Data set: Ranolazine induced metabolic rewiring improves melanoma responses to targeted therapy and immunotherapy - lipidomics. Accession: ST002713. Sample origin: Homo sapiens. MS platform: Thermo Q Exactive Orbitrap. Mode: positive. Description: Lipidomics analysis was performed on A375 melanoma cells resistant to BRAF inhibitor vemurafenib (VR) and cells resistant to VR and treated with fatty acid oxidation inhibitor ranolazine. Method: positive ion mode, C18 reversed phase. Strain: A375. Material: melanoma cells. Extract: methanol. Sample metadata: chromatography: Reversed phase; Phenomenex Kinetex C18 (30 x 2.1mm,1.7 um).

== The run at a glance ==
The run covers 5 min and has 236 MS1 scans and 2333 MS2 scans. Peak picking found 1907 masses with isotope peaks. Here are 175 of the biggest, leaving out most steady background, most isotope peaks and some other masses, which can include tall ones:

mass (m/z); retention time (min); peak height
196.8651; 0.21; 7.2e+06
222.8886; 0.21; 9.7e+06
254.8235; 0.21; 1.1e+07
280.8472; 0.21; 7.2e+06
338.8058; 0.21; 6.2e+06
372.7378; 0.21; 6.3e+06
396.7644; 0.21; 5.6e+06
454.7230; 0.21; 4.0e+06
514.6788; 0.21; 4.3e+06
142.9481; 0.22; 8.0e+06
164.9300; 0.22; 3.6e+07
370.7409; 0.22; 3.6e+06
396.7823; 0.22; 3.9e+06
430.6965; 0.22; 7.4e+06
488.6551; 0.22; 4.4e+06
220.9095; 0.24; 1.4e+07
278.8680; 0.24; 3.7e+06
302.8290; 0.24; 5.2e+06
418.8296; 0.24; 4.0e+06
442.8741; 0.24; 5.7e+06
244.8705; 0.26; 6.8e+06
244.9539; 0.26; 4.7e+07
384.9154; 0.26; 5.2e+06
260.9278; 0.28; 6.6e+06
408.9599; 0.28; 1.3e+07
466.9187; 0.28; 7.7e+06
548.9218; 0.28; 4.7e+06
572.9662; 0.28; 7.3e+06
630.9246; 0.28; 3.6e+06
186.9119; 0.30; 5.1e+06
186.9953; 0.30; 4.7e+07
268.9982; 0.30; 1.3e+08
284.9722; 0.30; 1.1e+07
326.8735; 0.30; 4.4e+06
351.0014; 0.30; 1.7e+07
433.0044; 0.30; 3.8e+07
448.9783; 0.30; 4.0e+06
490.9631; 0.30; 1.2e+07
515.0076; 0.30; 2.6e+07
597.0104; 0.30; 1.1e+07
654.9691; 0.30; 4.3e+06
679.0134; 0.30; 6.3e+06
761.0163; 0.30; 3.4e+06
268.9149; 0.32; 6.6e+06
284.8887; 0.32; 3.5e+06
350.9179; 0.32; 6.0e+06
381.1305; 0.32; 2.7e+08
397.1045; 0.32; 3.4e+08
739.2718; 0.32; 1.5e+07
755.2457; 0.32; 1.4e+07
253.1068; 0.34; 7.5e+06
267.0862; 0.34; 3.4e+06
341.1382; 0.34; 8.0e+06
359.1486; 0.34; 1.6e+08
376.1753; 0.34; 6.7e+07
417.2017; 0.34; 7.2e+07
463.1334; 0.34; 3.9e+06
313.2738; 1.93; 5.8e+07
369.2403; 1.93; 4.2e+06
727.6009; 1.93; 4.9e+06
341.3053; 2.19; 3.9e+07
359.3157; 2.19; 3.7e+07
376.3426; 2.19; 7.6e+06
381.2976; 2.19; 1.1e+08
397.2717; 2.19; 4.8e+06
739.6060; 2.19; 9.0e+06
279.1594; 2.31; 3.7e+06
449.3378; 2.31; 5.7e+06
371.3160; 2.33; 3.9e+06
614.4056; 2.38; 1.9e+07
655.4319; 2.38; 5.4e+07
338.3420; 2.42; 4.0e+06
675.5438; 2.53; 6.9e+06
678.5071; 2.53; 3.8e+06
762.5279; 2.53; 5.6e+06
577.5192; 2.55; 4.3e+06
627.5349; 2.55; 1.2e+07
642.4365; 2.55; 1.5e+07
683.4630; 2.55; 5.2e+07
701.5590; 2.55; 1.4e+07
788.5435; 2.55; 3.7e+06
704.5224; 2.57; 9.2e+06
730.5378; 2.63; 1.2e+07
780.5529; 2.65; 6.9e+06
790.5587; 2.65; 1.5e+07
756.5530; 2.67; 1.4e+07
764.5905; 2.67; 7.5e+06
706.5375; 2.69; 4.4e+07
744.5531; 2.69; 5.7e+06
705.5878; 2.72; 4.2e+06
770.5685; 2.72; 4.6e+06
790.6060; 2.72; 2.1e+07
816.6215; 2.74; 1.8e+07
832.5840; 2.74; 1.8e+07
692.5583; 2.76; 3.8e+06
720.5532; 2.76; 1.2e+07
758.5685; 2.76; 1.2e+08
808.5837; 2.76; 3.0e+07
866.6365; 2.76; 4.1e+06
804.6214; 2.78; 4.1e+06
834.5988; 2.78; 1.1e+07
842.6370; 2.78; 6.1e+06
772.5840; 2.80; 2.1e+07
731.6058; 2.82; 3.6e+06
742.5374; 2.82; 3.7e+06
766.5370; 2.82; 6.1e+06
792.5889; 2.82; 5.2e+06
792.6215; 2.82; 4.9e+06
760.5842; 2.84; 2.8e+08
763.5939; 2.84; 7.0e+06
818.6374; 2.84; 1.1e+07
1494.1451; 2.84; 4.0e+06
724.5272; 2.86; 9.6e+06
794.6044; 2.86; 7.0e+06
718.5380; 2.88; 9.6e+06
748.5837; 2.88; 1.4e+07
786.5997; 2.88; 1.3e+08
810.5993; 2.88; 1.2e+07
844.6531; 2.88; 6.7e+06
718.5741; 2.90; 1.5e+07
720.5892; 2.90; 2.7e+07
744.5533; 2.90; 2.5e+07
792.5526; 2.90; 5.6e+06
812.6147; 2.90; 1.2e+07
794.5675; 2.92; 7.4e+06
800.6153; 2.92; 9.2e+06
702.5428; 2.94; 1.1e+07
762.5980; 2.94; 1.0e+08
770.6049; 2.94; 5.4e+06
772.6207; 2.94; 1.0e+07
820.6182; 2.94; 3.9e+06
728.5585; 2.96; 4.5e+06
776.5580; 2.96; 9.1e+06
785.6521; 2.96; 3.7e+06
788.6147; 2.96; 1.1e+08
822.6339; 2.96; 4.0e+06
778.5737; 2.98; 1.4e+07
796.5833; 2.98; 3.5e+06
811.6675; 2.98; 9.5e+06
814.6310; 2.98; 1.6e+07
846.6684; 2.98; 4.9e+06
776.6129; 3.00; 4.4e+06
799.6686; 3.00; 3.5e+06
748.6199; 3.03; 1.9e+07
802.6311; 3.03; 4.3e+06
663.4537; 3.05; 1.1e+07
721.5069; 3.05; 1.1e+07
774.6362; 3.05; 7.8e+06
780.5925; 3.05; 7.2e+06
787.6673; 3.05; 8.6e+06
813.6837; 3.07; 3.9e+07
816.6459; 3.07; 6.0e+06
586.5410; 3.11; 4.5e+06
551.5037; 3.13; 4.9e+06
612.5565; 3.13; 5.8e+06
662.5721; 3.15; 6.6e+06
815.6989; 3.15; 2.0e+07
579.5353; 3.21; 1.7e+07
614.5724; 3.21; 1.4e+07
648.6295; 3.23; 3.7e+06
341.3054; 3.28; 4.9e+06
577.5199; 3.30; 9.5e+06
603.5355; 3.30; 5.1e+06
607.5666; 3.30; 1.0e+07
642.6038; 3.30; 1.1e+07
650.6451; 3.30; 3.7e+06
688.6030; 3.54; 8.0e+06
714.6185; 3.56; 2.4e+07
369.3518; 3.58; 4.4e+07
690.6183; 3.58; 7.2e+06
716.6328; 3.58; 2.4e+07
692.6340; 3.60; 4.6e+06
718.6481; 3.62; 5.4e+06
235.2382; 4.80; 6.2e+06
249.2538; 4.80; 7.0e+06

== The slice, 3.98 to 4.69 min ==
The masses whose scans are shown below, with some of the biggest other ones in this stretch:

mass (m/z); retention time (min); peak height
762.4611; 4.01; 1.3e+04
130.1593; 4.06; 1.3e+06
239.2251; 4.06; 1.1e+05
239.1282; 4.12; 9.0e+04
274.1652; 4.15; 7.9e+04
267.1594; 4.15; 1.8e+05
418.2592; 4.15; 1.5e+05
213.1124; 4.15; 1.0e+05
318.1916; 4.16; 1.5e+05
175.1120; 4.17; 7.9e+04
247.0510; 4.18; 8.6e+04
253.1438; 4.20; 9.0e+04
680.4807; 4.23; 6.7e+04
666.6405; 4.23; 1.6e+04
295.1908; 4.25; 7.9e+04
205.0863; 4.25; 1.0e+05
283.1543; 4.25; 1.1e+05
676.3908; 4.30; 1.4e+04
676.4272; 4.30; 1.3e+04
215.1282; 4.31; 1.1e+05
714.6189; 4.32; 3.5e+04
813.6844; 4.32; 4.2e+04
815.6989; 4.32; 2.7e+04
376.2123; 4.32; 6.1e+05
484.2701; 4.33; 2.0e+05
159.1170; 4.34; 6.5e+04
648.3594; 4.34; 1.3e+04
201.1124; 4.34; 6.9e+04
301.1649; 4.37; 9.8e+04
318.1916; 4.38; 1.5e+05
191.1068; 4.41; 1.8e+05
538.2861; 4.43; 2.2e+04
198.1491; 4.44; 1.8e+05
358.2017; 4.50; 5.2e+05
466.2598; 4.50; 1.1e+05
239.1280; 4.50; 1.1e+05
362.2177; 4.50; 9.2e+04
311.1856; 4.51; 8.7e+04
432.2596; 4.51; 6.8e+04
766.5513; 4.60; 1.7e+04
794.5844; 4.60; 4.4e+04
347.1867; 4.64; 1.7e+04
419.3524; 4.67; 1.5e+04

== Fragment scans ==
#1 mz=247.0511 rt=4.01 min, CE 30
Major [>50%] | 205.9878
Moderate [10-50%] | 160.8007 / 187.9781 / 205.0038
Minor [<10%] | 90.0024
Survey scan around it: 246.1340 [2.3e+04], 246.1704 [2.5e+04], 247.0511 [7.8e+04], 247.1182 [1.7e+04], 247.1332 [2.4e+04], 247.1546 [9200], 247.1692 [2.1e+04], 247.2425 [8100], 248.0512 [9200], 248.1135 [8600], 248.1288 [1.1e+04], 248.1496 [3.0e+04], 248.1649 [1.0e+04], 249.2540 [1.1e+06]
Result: Reads as inorganic or metal-containing ion. (p = 0.80) The spectrum may be mixed.

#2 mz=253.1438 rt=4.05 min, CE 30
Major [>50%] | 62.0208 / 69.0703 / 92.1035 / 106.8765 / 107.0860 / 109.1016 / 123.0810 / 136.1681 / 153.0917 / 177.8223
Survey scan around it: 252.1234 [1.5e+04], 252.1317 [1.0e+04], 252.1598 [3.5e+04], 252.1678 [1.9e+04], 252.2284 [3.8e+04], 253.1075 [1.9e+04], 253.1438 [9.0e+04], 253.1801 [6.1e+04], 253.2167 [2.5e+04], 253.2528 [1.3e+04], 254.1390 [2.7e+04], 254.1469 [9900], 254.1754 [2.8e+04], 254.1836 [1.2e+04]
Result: Ion formula probably C14H21O4+. A better scan would help confirm this. (p = 0.72) The spectrum may be mixed.
Peaks: 69.0703: C5H9+; 107.0860: C8H11+; 109.1016: C8H13+; 123.0810: C8H11O+; 153.0917: C9H13O2+

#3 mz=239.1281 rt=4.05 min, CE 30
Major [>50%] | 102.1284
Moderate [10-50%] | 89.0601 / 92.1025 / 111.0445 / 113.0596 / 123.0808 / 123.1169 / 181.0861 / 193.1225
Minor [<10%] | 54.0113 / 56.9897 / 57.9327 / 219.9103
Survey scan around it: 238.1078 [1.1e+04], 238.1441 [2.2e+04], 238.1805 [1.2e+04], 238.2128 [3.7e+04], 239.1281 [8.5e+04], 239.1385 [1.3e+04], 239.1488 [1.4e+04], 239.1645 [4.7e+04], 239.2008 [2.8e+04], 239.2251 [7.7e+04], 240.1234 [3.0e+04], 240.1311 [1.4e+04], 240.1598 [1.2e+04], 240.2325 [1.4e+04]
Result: Ion formula C13H19O4+; adduct and structure open. Possibly formed in the source. Much of the strong signal is not assigned to this ion. The spectrum may be mixed.

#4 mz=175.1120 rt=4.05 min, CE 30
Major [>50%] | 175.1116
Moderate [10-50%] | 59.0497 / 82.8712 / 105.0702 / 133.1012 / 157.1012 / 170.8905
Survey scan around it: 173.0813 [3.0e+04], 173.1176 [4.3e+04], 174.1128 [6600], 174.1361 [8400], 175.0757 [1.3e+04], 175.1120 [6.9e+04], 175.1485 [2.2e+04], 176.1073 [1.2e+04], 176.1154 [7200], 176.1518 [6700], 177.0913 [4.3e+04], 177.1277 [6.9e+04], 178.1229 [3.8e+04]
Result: Ion formula C12H15O+; adduct and structure open. (p = 0.91).
Peaks: 59.0497: C3H7O+; 105.0702: C8H9+ loss of C4H6O; 133.1012: C10H13+ loss of C2H2O; 157.1012: C12H13+ loss of H2O; 175.1116: C12H15O+ (precursor)
Possible structures for C12H14O [M+H]+ (probability): 22% 3,3-dimethyl-2,8a-dihydroazulen-1-one, CC1(C)CC(=O)C2C=CC=CC=C21; 10% 1-(2-methyl-2,3-dihydro-1H-inden-5-yl)ethanone, CC(=O)c1ccc2c(c1)CC(C)C2; 5% 3-methylidene-2-penta-1,4-dien-3-ylidenecyclohexan-1-one, C=CC(C=C)=C1C(=C)CCCC1=O; 5% 3,3-dimethyl-2-phenylcyclobutan-1-one, CC1(C)CC(=O)C1c1ccccc1; 58% none of these

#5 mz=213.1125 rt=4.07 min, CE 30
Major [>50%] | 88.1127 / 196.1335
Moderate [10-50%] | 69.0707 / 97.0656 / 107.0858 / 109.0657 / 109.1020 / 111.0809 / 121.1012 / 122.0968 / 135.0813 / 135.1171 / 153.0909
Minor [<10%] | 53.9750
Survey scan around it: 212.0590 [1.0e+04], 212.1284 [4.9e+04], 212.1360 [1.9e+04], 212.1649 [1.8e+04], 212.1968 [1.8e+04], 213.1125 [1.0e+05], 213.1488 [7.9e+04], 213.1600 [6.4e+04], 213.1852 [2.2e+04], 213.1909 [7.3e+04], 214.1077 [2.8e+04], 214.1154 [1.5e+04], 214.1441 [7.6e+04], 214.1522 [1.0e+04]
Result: Ion formula probably C11H17O4+. The call may need more than this one scan. Much of the strong signal is not assigned to this ion. The spectrum may be mixed.

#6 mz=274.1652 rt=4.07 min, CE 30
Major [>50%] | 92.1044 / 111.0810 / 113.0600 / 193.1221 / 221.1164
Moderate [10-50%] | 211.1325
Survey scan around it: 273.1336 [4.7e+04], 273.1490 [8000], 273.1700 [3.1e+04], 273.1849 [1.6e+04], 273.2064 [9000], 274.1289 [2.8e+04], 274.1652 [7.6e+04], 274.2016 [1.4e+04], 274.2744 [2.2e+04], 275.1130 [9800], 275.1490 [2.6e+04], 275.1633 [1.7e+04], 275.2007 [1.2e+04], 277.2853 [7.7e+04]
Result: Ion formula C13H24NO5+; adduct and structure open. A better scan would help confirm this. The spectrum may be mixed.

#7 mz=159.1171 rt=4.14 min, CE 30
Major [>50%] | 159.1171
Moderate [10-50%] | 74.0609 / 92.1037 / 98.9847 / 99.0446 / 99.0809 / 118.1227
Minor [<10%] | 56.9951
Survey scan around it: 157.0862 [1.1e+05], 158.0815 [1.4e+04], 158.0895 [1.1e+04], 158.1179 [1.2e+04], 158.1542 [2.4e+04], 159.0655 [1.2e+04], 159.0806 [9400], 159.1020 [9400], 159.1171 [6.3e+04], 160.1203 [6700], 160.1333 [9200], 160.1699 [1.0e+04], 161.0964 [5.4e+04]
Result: Unassigned.

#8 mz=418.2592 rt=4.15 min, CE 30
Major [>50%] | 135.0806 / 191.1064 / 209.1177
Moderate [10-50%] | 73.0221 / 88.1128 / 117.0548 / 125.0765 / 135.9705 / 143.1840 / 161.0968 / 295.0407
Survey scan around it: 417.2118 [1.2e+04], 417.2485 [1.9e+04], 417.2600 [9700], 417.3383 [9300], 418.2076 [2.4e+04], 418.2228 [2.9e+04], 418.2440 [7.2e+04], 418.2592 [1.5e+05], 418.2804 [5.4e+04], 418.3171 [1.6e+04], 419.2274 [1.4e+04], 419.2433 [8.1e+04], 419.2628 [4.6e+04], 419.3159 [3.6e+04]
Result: Ion formula C24H36NO5+; adduct and structure open. (p = 1.00) Class: Benzene and substituted derivatives. The spectrum may be mixed.
Peaks: 117.0548: C5H9O3+; 135.0806: C9H11O+; 161.0968: C11H13O+; 209.1177: C12H17O3+

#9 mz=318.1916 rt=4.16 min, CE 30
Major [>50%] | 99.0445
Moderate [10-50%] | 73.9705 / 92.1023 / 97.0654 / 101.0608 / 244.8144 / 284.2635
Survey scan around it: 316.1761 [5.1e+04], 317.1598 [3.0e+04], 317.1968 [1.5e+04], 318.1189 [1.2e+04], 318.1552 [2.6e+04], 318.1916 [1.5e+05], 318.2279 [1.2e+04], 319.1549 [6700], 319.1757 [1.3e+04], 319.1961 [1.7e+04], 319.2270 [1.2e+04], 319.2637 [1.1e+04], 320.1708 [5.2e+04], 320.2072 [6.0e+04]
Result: Ion formula probably C15H28NO6+. (p = 0.89).
Peaks: 97.0654: C6H9O+; 99.0445: C5H7O2+; 101.0608: C5H9O2+

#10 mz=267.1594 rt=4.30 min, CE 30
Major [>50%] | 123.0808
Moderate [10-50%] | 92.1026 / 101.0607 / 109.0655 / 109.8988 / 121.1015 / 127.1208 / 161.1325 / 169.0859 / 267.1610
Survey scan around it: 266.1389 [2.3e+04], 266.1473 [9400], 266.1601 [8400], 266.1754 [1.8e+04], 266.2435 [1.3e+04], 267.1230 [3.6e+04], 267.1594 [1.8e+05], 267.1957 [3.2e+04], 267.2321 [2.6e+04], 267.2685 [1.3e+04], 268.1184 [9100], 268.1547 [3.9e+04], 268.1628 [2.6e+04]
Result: Ion formula C15H23O4+; adduct and structure open. A better scan would help confirm this. (p = 0.91).
Peaks: 101.0607: C5H9O2+; 109.0655: C7H9O+; 121.1015: C9H13+; 123.0808: C8H11O+; 161.1325: C12H17+; 169.0859: C9H13O3+ loss of C6H10O; 267.1610: C15H23O4+ (precursor)

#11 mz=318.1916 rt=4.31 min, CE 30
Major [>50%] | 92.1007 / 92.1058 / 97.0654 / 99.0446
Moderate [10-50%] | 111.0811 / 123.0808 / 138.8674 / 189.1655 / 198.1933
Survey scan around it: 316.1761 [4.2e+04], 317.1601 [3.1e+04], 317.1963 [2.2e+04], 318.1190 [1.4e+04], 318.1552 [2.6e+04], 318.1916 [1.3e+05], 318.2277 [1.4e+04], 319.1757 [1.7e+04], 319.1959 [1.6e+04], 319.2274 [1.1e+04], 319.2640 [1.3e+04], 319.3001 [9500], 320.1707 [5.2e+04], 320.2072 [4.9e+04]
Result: Ion formula probably C15H28NO6+. A better scan would help confirm this. (p = 0.87).
Peaks: 97.0654: C6H9O+; 99.0446: C5H7O2+; 111.0811: C7H11O+; 123.0808: C8H11O+; 189.1655: C14H21+

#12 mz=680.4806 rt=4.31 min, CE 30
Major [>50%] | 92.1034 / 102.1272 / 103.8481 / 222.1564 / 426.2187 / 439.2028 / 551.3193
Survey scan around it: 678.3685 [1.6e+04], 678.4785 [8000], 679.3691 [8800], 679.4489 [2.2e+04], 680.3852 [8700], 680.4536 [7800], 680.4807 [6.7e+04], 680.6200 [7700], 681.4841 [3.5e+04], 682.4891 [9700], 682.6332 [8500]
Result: Ion formula probably C42H67NO4P+. Another ion of the same compound would help confirm this.

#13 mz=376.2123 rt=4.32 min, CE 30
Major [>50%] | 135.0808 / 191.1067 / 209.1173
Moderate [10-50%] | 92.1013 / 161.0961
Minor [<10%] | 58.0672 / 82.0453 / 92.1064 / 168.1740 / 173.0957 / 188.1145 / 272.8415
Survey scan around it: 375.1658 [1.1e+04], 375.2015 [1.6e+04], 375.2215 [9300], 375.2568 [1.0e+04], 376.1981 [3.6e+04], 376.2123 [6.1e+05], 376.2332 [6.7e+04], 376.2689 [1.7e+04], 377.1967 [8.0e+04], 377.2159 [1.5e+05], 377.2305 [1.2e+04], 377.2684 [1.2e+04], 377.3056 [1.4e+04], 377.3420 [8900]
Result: Ion formula C21H30NO5+; adduct and structure open. Another ion of the same compound would help confirm this.

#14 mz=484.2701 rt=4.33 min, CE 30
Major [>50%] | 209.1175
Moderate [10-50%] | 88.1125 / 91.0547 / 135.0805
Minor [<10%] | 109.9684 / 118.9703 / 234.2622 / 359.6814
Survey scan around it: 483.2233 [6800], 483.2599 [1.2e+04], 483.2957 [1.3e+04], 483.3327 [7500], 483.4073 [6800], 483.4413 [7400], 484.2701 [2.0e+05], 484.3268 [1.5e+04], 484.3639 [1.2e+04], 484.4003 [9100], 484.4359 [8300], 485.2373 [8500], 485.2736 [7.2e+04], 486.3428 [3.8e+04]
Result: Ion formula probably C28H38NO6+. Another ion of the same compound would help confirm this. (p = 0.81).
Peaks: 88.1125: C5H14N+; 91.0547: C7H7+; 135.0805: C9H11O+; 209.1175: C12H17O3+

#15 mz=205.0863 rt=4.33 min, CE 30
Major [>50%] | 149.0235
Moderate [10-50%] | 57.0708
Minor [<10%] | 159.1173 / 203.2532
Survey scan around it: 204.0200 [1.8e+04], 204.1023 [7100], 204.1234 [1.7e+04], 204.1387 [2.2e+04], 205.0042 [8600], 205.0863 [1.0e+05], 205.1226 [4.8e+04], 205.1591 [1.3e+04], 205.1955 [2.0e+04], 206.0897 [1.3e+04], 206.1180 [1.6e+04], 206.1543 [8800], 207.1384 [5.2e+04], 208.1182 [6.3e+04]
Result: Tentatively Monobutyl phthalate, CCCCOC(=O)c1ccccc1C(=O)O or a related isomer (C12H14O4, [M+H-H2O]+). (p = 0.63). Class: Benzene and substituted derivatives.
Peaks: 57.0708: C4H9+; 149.0235: C8H5O3+ loss of C4H8
Possible structures for C12H14O4 [M+H-H2O]+ (probability): 48% Monobutyl phthalate, CCCCOC(=O)c1ccccc1C(=O)O; 52% none of these

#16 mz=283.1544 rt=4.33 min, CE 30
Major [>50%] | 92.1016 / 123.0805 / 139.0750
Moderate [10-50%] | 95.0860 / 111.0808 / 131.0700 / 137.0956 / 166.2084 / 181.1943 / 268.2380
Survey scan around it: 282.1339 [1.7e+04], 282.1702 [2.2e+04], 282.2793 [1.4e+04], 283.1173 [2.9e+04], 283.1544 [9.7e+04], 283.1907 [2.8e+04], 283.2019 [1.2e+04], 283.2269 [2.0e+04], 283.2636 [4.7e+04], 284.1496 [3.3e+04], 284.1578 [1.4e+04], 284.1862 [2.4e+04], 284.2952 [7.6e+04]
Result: Ion formula probably C15H23O5+. A better scan would help confirm this. The spectrum may be mixed.

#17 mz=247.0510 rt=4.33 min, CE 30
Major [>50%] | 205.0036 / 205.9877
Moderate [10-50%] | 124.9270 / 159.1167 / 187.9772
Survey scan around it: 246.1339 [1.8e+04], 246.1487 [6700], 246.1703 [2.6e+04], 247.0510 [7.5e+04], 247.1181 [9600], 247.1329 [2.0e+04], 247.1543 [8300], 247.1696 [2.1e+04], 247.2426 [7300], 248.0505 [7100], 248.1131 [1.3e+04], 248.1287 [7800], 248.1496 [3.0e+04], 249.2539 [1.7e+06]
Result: Reads as inorganic or metal-containing ion. (p = 0.80) The spectrum may be mixed.

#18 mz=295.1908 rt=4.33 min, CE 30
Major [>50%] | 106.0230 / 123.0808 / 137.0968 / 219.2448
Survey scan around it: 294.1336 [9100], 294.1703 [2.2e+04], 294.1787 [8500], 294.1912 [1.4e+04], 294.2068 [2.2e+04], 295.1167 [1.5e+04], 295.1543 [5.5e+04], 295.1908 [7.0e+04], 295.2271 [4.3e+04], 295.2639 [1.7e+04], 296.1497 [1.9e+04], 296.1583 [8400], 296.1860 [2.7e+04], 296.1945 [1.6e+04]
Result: Ion formula probably C17H27O4+. (p = 0.81) The spectrum may be mixed.
Peaks: 123.0808: C8H11O+; 137.0968: C9H13O+
Possible structures for C17H26O4 [M+H]+ (probability): 12% CC(=O)OCC1(C)CC(=O)CC2(CC(=O)CC(C)(C)C2)C1; 88% none of these

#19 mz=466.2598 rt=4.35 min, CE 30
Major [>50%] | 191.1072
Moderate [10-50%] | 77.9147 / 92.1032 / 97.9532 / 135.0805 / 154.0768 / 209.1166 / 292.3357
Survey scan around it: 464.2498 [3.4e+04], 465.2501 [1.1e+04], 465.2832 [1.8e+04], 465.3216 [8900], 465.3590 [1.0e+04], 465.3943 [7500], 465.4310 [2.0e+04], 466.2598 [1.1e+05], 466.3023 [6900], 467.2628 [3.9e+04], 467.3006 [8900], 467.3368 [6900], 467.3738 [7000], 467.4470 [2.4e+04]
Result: C28H36NO5+; most likely C28H32O5 as [M+NH4]+. No structure assigned. (p = 0.87). Class: Benzene and substituted derivatives. A better scan would help confirm this.
Peaks: 135.0805: C9H11O+; 191.1072: C12H15O2+
Possible structures for C28H32O5 [M+NH4]+ (probability): 16% CC(C)(c1ccc(OCC(O)COCc2ccccc2)cc1)c1ccc(OCC2CO2)cc1 (in silico); 84% none of these

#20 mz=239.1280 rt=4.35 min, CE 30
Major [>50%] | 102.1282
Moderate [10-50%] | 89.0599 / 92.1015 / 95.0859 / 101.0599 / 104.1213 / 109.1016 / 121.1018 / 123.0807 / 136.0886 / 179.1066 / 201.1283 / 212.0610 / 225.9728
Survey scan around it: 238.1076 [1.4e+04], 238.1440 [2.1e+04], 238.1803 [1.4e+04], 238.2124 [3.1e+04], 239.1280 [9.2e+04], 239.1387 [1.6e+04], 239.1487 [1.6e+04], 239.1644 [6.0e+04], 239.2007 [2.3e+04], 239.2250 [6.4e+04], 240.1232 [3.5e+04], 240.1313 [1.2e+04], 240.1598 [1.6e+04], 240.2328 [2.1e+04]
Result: Ion formula C13H19O4+; adduct and structure open. Possibly formed in the source. Much of the strong signal is not assigned to this ion. The spectrum may be mixed.

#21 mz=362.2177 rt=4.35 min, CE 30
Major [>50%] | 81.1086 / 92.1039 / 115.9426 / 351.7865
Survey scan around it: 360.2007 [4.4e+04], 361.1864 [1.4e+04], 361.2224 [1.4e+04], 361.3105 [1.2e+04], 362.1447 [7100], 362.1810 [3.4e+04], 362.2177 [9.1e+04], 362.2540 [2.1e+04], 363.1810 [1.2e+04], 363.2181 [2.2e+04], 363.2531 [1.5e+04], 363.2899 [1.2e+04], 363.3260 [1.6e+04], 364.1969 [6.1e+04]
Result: Ion formula probably C17H32NO7+. A better scan would help confirm this. Much of the strong signal is not assigned to this ion.

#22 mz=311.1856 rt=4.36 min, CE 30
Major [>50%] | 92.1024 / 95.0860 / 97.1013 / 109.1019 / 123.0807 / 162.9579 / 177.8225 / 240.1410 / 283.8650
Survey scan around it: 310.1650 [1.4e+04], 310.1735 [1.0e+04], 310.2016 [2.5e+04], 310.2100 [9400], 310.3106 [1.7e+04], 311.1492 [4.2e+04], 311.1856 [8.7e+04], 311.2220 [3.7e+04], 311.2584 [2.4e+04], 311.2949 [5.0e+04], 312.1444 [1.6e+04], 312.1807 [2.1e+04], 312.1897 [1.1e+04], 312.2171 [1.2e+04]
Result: Ion formula probably C17H27O5+. A better scan would help confirm this. Much of the strong signal is not assigned to this ion. The spectrum may be mixed.

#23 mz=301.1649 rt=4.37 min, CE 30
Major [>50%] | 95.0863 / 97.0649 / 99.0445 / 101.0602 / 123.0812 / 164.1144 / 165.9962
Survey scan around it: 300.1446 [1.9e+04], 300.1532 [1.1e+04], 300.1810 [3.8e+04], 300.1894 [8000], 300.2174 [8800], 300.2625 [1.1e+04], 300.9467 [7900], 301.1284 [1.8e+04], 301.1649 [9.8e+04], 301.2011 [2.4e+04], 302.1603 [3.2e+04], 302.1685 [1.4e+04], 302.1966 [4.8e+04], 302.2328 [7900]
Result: Ion formula probably C15H25O6+. Another ion of the same compound would help confirm this. (p = 0.85).
Peaks: 95.0863: C7H11+; 97.0649: C6H9O+; 99.0445: C5H7O2+; 101.0602: C5H9O2+; 123.0812: C8H11O+

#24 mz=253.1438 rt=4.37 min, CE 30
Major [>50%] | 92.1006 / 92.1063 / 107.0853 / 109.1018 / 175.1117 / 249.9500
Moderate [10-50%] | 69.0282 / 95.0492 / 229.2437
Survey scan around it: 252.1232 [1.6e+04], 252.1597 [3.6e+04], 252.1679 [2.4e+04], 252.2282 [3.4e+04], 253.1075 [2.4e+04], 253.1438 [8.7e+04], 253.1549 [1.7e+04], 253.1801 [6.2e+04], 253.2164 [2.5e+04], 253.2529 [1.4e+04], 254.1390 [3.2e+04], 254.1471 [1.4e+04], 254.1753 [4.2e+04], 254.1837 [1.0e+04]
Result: Ion formula probably C14H21O4+. A better scan would help confirm this. Much of the strong signal is not assigned to this ion. The spectrum may be mixed.

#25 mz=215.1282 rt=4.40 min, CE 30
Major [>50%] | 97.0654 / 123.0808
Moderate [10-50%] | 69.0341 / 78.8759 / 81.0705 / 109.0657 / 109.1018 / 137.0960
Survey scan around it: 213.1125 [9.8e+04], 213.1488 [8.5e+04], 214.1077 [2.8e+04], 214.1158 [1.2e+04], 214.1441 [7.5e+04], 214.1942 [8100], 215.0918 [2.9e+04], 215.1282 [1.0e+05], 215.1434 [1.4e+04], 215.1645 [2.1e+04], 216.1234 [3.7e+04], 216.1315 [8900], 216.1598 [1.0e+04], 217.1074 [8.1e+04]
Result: C11H19O4+; most likely C11H18O4 as [M+H]+. No structure assigned. (p = 0.72).
Peaks: 69.0341: C4H5O+; 81.0705: C6H9+; 97.0654: C6H9O+; 109.0657: C7H9O+; 109.1018: C8H13+; 123.0808: C8H11O+ loss of C3H8O3; 137.0960: C9H13O+ loss of C2H6O3

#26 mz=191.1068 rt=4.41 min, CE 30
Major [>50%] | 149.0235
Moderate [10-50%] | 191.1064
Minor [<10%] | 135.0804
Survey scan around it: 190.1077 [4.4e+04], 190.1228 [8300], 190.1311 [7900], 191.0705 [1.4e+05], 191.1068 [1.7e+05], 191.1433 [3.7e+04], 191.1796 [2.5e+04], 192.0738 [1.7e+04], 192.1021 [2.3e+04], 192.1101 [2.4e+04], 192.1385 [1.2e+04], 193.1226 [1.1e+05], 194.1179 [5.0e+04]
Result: Ion formula C12H15O2+; adduct and structure open. Another ion of the same compound would help confirm this. Much of the strong signal is not assigned to this ion. The spectrum may be mixed.

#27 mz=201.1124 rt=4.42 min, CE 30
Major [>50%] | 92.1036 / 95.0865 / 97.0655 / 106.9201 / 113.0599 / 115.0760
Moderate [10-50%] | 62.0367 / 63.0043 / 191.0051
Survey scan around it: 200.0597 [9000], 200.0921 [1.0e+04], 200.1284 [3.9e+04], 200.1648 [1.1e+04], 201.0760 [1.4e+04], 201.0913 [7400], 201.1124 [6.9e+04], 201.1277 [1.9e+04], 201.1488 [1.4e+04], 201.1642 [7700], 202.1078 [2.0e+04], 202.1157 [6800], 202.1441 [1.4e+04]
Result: Ion formula C10H17O4+; adduct and structure open. A better scan would help confirm this. (p = 0.95) The spectrum may be mixed.
Peaks: 95.0865: C7H11+; 97.0655: C6H9O+; 113.0599: C6H9O2+ loss of C4H8O2; 115.0760: C6H11O2+ loss of C4H6O2
Possible structures for C10H16O4 [M+H]+ (probability): 10% COC(=O)C1OC2(CCCC2)OC1C; 3% [(3S,4R)-4-ethenoxy-6-methyloxan-3-yl] acetate, C=COC1CC(C)OCC1OC(C)=O; 3% 5-hydroxy-3-methoxy-5-methyl-4-butylfuran-2(5H)-one, CCCCC1=C(OC)C(=O)OC1(C)O; 84% none of these

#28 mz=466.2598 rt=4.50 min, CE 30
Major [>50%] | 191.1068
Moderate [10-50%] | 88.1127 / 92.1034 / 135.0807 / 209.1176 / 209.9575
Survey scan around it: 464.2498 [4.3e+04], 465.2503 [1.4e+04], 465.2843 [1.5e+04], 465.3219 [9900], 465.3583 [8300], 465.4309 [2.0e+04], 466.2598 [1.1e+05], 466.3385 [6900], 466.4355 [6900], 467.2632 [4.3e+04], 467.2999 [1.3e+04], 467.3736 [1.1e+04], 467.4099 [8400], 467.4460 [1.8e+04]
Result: Ion formula C28H36NO5+; adduct and structure open. A better scan would help confirm this. (p = 0.91).
Peaks: 135.0807: C9H11O+; 191.1068: C12H15O2+; 209.1176: C12H17O3+

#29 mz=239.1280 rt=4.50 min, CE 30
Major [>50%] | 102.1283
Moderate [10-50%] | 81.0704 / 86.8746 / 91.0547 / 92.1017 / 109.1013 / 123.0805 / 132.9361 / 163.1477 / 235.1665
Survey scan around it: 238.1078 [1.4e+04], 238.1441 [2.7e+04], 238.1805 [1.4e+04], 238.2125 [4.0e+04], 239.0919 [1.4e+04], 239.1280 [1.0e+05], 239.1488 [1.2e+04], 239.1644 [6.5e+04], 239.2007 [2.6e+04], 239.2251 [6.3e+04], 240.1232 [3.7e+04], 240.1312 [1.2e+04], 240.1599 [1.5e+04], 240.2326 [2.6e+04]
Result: Fragments with one fitting formula: 109.1013 C8H13+, 102.1283 C6H16N+, 91.0547 C7H7+, 81.0704 C6H9+. Possible markers: 91.0547 (benzyl or tropylium). The spectrum may be mixed.

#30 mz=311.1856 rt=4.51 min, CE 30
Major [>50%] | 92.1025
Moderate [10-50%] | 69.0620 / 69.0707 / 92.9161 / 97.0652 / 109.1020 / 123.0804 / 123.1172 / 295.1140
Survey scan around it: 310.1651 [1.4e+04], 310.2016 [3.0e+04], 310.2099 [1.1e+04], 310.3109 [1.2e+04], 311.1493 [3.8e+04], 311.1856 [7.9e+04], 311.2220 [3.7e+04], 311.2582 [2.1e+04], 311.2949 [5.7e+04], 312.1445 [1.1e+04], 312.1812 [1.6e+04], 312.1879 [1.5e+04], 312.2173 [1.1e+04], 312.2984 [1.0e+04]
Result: Ion formula probably C17H27O5+. A better scan would help confirm this. Much of the strong signal is not assigned to this ion. The spectrum may be mixed.

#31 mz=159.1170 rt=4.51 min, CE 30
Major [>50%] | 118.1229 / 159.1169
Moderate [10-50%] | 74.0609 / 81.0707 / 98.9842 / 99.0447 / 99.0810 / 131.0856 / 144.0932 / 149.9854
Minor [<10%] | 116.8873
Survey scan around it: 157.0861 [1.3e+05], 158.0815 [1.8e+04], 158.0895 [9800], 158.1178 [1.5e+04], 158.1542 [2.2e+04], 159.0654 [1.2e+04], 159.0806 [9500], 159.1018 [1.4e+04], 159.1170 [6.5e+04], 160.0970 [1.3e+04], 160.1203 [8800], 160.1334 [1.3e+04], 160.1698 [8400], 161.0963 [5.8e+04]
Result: Ion formula probably C12H15+. Possibly formed in the source.

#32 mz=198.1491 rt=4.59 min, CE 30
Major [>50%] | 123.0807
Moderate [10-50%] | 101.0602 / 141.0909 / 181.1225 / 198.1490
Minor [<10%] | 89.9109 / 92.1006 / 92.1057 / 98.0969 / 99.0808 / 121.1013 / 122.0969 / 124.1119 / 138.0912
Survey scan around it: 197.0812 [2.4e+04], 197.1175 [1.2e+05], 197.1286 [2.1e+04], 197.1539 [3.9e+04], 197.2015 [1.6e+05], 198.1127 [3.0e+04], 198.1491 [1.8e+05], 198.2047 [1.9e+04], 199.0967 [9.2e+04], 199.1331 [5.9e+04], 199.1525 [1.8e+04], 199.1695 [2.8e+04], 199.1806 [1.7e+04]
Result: Ion formula C11H20NO2+; adduct and structure open. (p = 1.00).
Peaks: 98.0969: C6H12N+; 99.0808: C6H11O+ loss of C5H9NO; 101.0602: C5H9O2+ loss of C6H11N; 121.1013: C9H13+ loss of C2H7NO2; 122.0969: C8H12N+ loss of C3H8O2; 123.0807: C8H11O+ loss of C3H9NO; 124.1119: C8H14N+ loss of C3H6O2; 138.0912: C8H12NO+ loss of C3H8O; 141.0909: C8H13O2+ loss of C3H7N; 181.1225: C11H17O2+ loss of NH3; 198.1490: C11H20NO2+ (precursor)

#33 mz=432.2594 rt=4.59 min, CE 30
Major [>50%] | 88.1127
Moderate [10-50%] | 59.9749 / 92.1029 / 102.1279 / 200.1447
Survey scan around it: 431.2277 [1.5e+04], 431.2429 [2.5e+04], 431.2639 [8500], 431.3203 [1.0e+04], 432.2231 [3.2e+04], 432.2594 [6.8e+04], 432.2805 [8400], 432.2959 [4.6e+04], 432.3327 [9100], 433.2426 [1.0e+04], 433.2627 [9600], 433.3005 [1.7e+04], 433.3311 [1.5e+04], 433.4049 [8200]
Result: Fragments with one fitting formula: 102.1279 C6H16N+, 88.1127 C5H14N+. The spectrum may be mixed.

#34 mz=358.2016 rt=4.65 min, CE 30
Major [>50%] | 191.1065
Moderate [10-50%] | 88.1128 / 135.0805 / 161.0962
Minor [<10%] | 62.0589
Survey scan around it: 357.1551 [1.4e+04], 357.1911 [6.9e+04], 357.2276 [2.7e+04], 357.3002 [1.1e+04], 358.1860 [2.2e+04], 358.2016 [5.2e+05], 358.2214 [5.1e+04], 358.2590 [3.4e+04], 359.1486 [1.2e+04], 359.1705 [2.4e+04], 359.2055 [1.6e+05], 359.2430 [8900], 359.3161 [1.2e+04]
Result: Ion formula C21H28NO4+; adduct and structure open. A better scan would help confirm this.

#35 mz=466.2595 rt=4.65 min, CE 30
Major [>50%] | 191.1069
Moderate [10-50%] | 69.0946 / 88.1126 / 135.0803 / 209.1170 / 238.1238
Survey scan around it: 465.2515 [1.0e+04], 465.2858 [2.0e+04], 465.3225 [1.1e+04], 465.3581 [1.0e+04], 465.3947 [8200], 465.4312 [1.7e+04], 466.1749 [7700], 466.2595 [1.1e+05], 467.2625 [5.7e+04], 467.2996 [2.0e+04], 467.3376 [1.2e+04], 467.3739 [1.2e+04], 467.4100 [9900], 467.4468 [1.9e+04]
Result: Ion formula C28H36NO5+; adduct and structure open. (p = 0.93). Class: Benzene and substituted derivatives.
Peaks: 135.0803: C9H11O+; 191.1069: C12H15O2+; 238.1238: C16H16NO+

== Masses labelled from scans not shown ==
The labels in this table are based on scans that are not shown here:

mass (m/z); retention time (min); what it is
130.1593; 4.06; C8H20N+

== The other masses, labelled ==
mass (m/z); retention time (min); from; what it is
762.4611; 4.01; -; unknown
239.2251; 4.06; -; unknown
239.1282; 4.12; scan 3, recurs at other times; probably C13H19O4+ (the spectrum may be mixed) (perhaps background, or a peak's tail)
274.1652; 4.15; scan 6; probably C13H24NO5+ (the spectrum may be mixed)
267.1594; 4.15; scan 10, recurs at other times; probably C15H23O4+ (perhaps background, or a peak's tail)
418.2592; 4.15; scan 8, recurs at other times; C24H36NO5+ (the spectrum may be mixed) (perhaps background, or a peak's tail)
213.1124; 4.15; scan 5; tentatively C11H17O4+ (the spectrum may be mixed)
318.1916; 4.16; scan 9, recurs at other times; tentatively C15H28NO6+ (perhaps background, or a peak's tail)
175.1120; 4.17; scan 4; C12H15O+
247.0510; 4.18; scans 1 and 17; probably an inorganic or metal-containing ion
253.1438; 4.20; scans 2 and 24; tentatively C14H21O4+ (the spectrum may be mixed)
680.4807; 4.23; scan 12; tentatively C42H67NO4P+
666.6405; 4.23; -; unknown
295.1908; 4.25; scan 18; tentatively C17H27O4+ (the spectrum may be mixed)
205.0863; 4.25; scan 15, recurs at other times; tentatively Monobutyl phthalate or an isomer, C12H14O4 [M+H-H2O]+, usually a lab contaminant (perhaps background, or a peak's tail)
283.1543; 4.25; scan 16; tentatively C15H23O5+ (the spectrum may be mixed)
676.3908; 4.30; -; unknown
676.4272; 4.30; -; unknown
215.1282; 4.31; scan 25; probably C11H18O4 [M+H]+
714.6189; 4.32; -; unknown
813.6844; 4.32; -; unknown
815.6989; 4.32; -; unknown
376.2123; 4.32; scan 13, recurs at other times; probably C21H30NO5+ (perhaps background, or a peak's tail)
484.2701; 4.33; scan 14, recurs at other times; tentatively C28H38NO6+ (perhaps background, or a peak's tail)
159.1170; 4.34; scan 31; tentatively C12H15+
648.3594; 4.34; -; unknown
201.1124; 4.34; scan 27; probably C10H17O4+ (the spectrum may be mixed)
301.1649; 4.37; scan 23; tentatively C15H25O6+
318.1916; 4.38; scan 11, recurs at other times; tentatively C15H28NO6+ (perhaps background, or a peak's tail)
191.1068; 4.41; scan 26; probably C12H15O2+ (the spectrum may be mixed)
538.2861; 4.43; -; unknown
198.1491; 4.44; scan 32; C11H20NO2+
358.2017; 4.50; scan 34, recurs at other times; probably C21H28NO4+ (perhaps background, or a peak's tail)
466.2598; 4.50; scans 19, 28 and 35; probably C28H32O5 [M+NH4]+
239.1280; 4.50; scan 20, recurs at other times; probably C13H19O4+ (the spectrum may be mixed) (perhaps background, or a peak's tail)
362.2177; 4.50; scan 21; tentatively C17H32NO7+ (the spectrum may be mixed)
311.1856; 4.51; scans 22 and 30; tentatively C17H27O5+ (the spectrum may be mixed)
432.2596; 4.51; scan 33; unknown
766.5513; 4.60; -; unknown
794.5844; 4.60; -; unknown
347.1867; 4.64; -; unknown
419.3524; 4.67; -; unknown